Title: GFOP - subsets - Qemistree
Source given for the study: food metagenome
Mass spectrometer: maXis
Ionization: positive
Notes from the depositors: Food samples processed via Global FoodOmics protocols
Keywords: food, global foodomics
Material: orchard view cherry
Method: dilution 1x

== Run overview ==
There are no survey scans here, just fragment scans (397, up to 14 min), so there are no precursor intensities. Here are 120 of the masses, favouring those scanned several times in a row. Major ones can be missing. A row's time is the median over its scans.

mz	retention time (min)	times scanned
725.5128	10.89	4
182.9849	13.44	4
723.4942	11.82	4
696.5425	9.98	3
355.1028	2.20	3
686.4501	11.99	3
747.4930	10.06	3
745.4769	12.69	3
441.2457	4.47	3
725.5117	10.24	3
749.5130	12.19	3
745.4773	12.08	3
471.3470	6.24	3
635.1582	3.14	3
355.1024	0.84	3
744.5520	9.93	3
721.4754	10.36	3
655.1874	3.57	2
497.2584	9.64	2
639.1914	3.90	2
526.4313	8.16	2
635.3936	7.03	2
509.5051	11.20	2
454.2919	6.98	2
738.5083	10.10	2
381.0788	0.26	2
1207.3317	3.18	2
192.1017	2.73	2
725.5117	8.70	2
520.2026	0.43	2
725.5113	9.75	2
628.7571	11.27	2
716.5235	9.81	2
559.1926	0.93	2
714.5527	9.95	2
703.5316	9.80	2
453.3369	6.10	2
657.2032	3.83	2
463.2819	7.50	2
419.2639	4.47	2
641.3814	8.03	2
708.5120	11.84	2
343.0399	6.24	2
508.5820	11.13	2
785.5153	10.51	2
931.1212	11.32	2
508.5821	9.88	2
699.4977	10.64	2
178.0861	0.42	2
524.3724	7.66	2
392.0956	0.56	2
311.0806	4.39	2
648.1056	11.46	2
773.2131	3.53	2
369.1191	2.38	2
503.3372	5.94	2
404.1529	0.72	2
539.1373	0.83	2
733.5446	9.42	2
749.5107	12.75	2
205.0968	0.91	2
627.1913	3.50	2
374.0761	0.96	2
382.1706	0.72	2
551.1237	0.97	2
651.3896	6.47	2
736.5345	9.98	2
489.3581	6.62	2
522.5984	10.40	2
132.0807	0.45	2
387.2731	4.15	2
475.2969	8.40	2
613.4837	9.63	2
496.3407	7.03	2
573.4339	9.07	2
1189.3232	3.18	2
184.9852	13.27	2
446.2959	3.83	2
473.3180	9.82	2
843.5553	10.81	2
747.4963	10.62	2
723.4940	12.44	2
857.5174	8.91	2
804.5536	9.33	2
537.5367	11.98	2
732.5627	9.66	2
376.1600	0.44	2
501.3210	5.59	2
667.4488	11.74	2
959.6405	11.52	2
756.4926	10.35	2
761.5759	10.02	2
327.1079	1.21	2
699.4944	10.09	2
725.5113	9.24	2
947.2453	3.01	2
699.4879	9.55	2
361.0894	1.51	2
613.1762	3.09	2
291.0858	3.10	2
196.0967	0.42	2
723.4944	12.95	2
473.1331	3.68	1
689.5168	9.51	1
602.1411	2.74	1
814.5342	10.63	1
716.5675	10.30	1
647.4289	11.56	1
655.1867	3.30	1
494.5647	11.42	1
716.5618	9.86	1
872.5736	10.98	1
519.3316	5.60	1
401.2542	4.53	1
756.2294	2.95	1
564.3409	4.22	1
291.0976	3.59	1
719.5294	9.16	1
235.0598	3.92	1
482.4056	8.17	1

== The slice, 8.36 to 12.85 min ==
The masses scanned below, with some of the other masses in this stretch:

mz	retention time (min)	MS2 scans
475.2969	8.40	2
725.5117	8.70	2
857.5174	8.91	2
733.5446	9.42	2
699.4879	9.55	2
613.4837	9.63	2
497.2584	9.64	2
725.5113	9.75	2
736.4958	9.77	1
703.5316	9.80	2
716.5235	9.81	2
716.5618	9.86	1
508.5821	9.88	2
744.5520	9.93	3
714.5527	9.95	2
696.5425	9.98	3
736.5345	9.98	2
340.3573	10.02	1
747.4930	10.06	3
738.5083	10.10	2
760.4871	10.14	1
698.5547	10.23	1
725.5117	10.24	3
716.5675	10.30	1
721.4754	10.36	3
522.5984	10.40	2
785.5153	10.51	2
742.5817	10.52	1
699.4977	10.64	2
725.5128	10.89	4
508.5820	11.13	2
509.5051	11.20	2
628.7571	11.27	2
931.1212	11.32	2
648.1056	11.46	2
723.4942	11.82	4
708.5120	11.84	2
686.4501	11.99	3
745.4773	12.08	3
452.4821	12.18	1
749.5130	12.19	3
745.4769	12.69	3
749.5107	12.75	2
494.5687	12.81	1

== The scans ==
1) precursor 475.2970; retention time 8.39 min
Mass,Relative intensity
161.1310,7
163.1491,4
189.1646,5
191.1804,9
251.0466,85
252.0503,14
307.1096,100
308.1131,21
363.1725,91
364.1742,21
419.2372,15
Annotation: Ion C28H44O4P+, likely [M+H]+ of C28H43O4P; structure open. Confidence 0.90. Likely class: Organic phosphoric acids and derivatives.
Peak formulas, by exact mass:
189.1646 C14H21+
251.0466 C12H12O4P+
307.1096 C16H20O4P+
363.1725 C20H28O4P+

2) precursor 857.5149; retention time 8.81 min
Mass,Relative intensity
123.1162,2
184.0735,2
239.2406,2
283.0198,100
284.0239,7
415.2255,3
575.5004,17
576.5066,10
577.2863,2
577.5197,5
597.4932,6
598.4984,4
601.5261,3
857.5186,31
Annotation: Ion C43H79NaO13P+, likely [M+Na]+ of C43H79O13P; structure open. Confidence 0.98. Likely class: Glycerophospholipids.
Peak formulas, by exact mass:
577.5197 C37H69O4+
857.5186 C43H79NaO13P+ (precursor)

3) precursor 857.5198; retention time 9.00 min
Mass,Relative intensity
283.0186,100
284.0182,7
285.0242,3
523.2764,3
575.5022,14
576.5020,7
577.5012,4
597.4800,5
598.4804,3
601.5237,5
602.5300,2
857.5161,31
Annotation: Ion C43H79NaO13P+, likely [M+Na]+ of C43H79O13P; structure open. Confidence 0.98. Likely class: Glycerophospholipids.
Peak formulas, by exact mass:
283.0186 C6H13NaO9P+
577.5012 C33H69O7+
857.5161 C43H79NaO13P+ (precursor)

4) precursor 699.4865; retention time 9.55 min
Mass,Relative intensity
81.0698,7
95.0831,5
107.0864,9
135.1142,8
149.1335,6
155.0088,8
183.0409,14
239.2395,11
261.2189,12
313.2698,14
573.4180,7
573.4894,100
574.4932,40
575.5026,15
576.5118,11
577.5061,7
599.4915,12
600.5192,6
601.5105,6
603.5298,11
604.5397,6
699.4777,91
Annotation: Tentatively the lipid PA 36:4 (C39H69O8P, [M+H]+). What was isolated is the M+2 isotope of that ion. Confidence 0.54.

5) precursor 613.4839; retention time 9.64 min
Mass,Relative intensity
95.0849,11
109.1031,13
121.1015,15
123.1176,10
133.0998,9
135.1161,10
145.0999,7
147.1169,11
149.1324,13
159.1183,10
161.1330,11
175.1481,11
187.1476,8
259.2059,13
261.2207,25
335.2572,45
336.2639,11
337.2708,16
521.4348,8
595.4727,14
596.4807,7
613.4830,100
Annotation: Ion C39H65O5+, likely [M+H]+ of C39H64O5; structure open. Confidence 0.94. Likely class: Glycerolipids.
Peak formulas, by exact mass:
95.0849 C7H11+
121.1015 C9H13+
123.1176 C9H15+
135.1161 C10H15+
147.1169 C11H15+
149.1324 C11H17+
161.1330 C12H17+
175.1481 C13H19+
187.1476 C14H19+
259.2059 C18H27O+
261.2207 C18H29O+
335.2572 C21H35O3+
336.2639 C21H36O3+•
521.4348 C36H57O2+ (loss of C3H8O3)
595.4727 C39H63O4+ (loss of H2O)
596.4807 C39H64O4+•
613.4830 C39H65O5+ (precursor)

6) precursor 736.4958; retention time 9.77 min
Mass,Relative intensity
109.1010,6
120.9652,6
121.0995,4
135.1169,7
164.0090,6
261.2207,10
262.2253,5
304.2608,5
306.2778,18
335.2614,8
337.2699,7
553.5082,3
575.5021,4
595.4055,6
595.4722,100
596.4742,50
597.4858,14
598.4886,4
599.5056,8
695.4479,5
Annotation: Fragments are those of a phosphatidylethanolamine. Mass fits PE 36:6, C41H70NO8P, as [M+H]+.
Peak formulas, by exact mass:
109.1010 C8H13+
135.1169 C10H15+
261.2207 C18H29O+
306.2778 C20H36NO+
595.4722 C39H63O4+
597.4858 C39H65O4+
599.5056 C39H67O4+

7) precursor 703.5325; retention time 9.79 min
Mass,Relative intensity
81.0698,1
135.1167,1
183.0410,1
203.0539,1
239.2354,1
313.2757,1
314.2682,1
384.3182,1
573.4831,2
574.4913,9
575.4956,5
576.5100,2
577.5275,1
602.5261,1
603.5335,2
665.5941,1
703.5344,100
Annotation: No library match. Formula: undetermined. Mass differences fit C5H7NO3 to 574.4913. Fragments with one fitting formula: 135.1167 C10H15+, 81.0698 C6H9+.

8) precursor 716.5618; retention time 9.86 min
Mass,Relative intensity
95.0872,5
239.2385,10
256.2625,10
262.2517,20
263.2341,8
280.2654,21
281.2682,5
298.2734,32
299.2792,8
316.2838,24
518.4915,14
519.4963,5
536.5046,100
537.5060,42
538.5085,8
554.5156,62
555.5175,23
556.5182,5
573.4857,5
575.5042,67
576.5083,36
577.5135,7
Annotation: Ion C40H78NO9+, likely [M+H]+ of C40H77NO9; structure open. Confidence 0.97. Likely class: Fatty Acyls.
Peak formulas, by exact mass:
256.2625 C16H34NO+
262.2517 C18H32N+
298.2734 C18H36NO2+
316.2838 C18H38NO3+
518.4915 C34H64NO2+
536.5046 C34H66NO3+
554.5156 C34H68NO4+
573.4857 C37H65O4+
575.5042 C37H67O4+
576.5083 C37H68O4+•

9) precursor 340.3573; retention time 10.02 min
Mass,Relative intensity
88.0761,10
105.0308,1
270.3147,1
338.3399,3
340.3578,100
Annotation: Ion C22H46NO+, likely [M+H]+ of C22H45NO; structure open. Confidence 0.98.
Peak formulas, by exact mass:
88.0761 C4H10NO+
270.3147 C18H40N+ (loss of C4H6O)
340.3578 C22H46NO+ (precursor)
Ranked candidates for C22H45NO [M+H]+:
N-octadecylbutanamide, CCCCCCCCCCCCCCCCCCNC(=O)CCC (11%)
4-octadecylmorpholine, CCCCCCCCCCCCCCCCCCN1CCOCC1 (6%)
2-methyl-N-octadecylpropanamide, CCCCCCCCCCCCCCCCCCNC(=O)C(C)C (3%)
something else (80%)

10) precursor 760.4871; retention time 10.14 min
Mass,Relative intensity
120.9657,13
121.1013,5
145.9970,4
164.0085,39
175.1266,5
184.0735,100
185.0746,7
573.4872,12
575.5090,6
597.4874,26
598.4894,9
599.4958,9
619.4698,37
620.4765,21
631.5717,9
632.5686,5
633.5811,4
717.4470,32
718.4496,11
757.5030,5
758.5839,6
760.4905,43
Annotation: Composition C41H72NNaO8P+; not identified further. Confidence 0.98. Likely class: Glycerophospholipids.
Peak formulas, by exact mass:
121.1013 C9H13+
145.9970 C2H6NNaO3P+
164.0085 C2H8NNaO4P+
717.4470 C39H67NaO8P+ (loss of C2H5N)
760.4905 C41H72NNaO8P+ (precursor)

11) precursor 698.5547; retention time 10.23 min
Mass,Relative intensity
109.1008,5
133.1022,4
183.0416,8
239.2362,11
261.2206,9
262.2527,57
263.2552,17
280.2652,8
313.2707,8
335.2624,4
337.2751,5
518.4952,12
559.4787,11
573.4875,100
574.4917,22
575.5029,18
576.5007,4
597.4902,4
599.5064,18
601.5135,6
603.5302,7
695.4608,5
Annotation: Tentatively the lipid HexCer 34:2;O2 (C40H75NO8, [M+H]+). Confidence 0.51.
Peak formulas, by exact mass:
109.1008 C8H13+
239.2362 C16H31O+
261.2206 C18H29O+
262.2527 C18H32N+
337.2751 C21H37O3+
518.4952 C34H64NO2+
573.4875 C37H65O4+
575.5029 C37H67O4+
597.4902 C39H65O4+

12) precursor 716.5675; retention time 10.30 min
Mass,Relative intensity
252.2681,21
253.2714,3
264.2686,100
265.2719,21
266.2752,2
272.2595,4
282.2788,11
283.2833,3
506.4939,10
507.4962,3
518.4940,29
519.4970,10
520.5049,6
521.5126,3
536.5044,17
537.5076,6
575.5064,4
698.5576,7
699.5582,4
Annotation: Ion C40H78NO9+, likely [M+H]+ of C40H77NO9; structure open. Confidence 1.00. Likely class: Sphingolipids.
Peak formulas, by exact mass:
252.2681 C17H34N+
264.2686 C18H34N+
272.2595 C16H34NO2+
282.2788 C18H36NO+
506.4939 C33H64NO2+
518.4940 C34H64NO2+
536.5044 C34H66NO3+
698.5576 C40H76NO8+ (loss of H2O)

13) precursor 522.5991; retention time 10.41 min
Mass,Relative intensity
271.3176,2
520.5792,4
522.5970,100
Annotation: Composition C36H76N+; not identified further. This scan alone may not settle the call.

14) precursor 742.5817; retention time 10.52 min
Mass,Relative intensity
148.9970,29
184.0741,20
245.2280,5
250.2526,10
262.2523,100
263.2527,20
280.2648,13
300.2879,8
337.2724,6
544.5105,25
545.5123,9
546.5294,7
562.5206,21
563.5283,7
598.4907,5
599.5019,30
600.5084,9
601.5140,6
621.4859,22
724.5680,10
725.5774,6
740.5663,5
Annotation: Ion C42H80NO9+, likely [M+H]+ of C42H79NO9; structure open. Confidence 0.93. Likely class: Sphingolipids.
Peak formulas, by exact mass:
250.2526 C17H32N+
262.2523 C18H32N+
280.2648 C18H34NO+
300.2879 C18H38NO2+
337.2724 C21H37O3+
544.5105 C36H66NO2+
562.5206 C36H68NO3+
599.5019 C39H67O4+
724.5680 C42H78NO8+ (loss of H2O)

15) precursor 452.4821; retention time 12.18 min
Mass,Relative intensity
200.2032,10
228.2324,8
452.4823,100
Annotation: Composition C30H62NO+; not identified further. This scan alone may not settle the call.

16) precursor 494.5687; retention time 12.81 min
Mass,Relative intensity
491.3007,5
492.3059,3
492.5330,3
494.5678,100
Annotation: Tentative composition C34H72N+. This scan alone may not settle the call.

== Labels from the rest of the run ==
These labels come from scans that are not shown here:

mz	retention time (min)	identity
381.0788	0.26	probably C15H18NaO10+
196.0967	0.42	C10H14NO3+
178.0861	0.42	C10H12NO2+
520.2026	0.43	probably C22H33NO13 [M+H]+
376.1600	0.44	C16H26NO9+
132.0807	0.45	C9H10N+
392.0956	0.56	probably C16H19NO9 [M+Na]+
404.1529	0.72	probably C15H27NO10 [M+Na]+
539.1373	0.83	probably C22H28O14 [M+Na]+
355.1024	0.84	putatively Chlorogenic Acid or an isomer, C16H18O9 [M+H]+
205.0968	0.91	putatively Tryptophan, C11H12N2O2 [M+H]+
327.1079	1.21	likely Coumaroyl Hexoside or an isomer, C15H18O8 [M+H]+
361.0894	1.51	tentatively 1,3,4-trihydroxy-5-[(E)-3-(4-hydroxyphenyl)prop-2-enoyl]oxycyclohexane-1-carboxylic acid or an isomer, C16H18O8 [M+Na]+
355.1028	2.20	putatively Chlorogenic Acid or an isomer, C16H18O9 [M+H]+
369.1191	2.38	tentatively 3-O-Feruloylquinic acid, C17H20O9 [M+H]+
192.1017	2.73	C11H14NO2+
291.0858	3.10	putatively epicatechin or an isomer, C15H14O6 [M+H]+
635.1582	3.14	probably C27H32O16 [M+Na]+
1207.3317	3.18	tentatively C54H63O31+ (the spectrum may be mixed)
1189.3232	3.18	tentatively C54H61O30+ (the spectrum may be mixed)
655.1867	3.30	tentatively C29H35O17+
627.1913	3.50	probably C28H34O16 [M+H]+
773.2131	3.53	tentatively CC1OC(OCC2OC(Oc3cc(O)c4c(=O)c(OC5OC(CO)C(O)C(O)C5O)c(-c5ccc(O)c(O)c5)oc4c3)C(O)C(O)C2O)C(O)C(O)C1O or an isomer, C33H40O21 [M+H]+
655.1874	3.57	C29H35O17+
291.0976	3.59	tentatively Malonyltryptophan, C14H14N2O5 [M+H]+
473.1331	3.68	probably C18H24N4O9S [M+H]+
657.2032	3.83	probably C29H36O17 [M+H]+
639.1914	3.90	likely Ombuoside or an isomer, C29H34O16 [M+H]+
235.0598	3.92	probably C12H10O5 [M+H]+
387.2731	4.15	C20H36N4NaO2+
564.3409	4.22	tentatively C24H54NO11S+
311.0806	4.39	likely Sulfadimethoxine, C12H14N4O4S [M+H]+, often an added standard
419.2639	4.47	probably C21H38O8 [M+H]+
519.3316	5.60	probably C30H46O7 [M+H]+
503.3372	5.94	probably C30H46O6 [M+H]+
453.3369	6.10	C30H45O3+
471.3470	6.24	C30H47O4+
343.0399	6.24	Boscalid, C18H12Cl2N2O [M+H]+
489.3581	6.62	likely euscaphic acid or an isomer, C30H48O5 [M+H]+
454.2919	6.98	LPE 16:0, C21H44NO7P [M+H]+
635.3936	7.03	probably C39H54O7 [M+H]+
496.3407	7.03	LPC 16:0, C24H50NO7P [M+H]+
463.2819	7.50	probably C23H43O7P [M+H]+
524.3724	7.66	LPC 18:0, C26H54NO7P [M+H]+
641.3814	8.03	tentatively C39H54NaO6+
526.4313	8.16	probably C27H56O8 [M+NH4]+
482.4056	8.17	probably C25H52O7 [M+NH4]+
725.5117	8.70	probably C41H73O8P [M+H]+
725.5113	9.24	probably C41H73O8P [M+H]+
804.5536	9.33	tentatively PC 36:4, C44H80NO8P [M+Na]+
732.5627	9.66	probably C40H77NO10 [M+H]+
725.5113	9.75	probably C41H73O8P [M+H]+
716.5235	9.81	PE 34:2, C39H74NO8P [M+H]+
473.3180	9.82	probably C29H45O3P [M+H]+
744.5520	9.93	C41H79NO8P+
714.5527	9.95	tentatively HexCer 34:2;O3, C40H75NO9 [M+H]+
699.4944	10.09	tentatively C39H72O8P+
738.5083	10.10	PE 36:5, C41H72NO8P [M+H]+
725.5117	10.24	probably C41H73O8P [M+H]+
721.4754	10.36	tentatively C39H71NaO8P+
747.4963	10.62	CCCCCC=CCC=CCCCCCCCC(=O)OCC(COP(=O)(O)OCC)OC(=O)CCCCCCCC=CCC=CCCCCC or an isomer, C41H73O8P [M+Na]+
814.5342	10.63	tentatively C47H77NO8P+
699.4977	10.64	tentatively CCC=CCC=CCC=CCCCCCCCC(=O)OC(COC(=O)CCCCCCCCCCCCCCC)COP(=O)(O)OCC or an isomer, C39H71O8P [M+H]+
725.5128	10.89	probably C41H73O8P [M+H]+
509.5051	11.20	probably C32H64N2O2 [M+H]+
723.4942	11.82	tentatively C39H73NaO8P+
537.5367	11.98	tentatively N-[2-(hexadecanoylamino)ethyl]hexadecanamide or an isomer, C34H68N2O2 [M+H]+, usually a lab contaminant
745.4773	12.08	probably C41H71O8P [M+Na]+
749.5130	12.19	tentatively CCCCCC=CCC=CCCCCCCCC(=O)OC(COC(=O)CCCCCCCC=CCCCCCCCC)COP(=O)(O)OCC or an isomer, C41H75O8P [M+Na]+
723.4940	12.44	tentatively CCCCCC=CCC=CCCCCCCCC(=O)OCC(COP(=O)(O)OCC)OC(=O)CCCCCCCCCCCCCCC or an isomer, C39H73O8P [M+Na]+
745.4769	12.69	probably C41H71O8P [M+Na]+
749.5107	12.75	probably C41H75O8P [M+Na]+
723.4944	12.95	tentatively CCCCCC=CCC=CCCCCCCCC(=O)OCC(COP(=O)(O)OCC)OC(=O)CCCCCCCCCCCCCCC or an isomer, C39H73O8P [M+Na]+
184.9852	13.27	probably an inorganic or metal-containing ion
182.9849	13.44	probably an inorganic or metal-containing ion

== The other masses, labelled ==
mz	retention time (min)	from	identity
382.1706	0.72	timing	probably [M+H]+ of the molecule that gives 404.1529 (C15H27NO10)
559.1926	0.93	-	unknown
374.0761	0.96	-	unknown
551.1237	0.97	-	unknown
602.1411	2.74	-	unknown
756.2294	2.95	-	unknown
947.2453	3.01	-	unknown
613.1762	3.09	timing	probably [M+H]+ of the molecule that gives 635.1582 (C27H32O16)
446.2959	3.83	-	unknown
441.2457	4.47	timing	probably [M+Na]+ of the molecule that gives 419.2639 (C21H38O8)
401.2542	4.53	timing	probably [M+H-H2O]+ of the molecule that gives 419.2639 (C21H38O8)
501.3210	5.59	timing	probably [M+H-H2O]+ of the molecule that gives 519.3316 (C30H46O7)
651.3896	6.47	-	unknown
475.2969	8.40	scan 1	probably C28H43O4P [M+H]+
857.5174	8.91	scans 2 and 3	probably C43H79O13P [M+Na]+
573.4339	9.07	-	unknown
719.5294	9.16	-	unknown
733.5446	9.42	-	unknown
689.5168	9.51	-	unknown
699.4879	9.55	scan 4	perhaps an isotope peak of C39H70O8P+
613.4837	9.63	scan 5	probably C39H64O5 [M+H]+
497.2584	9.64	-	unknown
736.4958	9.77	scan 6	PE 36:6, C41H70NO8P [M+H]+
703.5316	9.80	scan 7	unknown
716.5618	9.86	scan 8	probably C40H77NO9 [M+H]+
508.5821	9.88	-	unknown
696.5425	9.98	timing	probably [M+H-H2O]+ of the molecule that gives 714.5527 (tentatively HexCer 34:2;O3)
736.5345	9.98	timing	probably [M+Na]+ of the molecule that gives 714.5527 (tentatively HexCer 34:2;O3)
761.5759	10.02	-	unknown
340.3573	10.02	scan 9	probably C22H45NO [M+H]+
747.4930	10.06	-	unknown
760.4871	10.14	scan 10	C41H72NNaO8P+
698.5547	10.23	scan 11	tentatively HexCer 34:2;O2, C40H75NO8 [M+H]+
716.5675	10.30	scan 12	probably C40H77NO9 [M+H]+
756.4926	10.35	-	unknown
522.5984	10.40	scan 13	probably C36H76N+
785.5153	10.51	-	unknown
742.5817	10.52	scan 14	probably C42H79NO9 [M+H]+
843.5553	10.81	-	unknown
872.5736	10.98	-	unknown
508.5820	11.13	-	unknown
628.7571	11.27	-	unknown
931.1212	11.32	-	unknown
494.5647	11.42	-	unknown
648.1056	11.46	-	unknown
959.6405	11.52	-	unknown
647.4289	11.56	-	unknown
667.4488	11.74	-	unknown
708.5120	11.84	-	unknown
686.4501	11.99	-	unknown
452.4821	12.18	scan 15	probably C30H62NO+
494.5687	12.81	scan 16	tentatively C34H72N+

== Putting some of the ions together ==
- At 0.72 min, 2 masses probably come from one molecule, C15H27NO10: 404.1529 [M+Na]+ and 382.1706 [M+H]+.
- At 3.14 min, 2 masses probably come from one molecule, C27H32O16: 635.1582 [M+Na]+ and 613.1762 [M+H]+.
- At 4.47 min, 3 masses probably come from one molecule, C21H38O8: 419.2639 [M+H]+, 441.2457 [M+Na]+ and 401.2542 [M+H-H2O]+.
- At 5.60 min, 2 masses probably come from one molecule, C30H46O7: 519.3316 [M+H]+ and 501.3210 [M+H-H2O]+.
- At 9.95 min, 3 masses probably come from one molecule, tentatively HexCer 34:2;O3 (C40H75NO9): 714.5527 [M+H]+, 736.5345 [M+Na]+ and 696.5425 [M+H-H2O]+.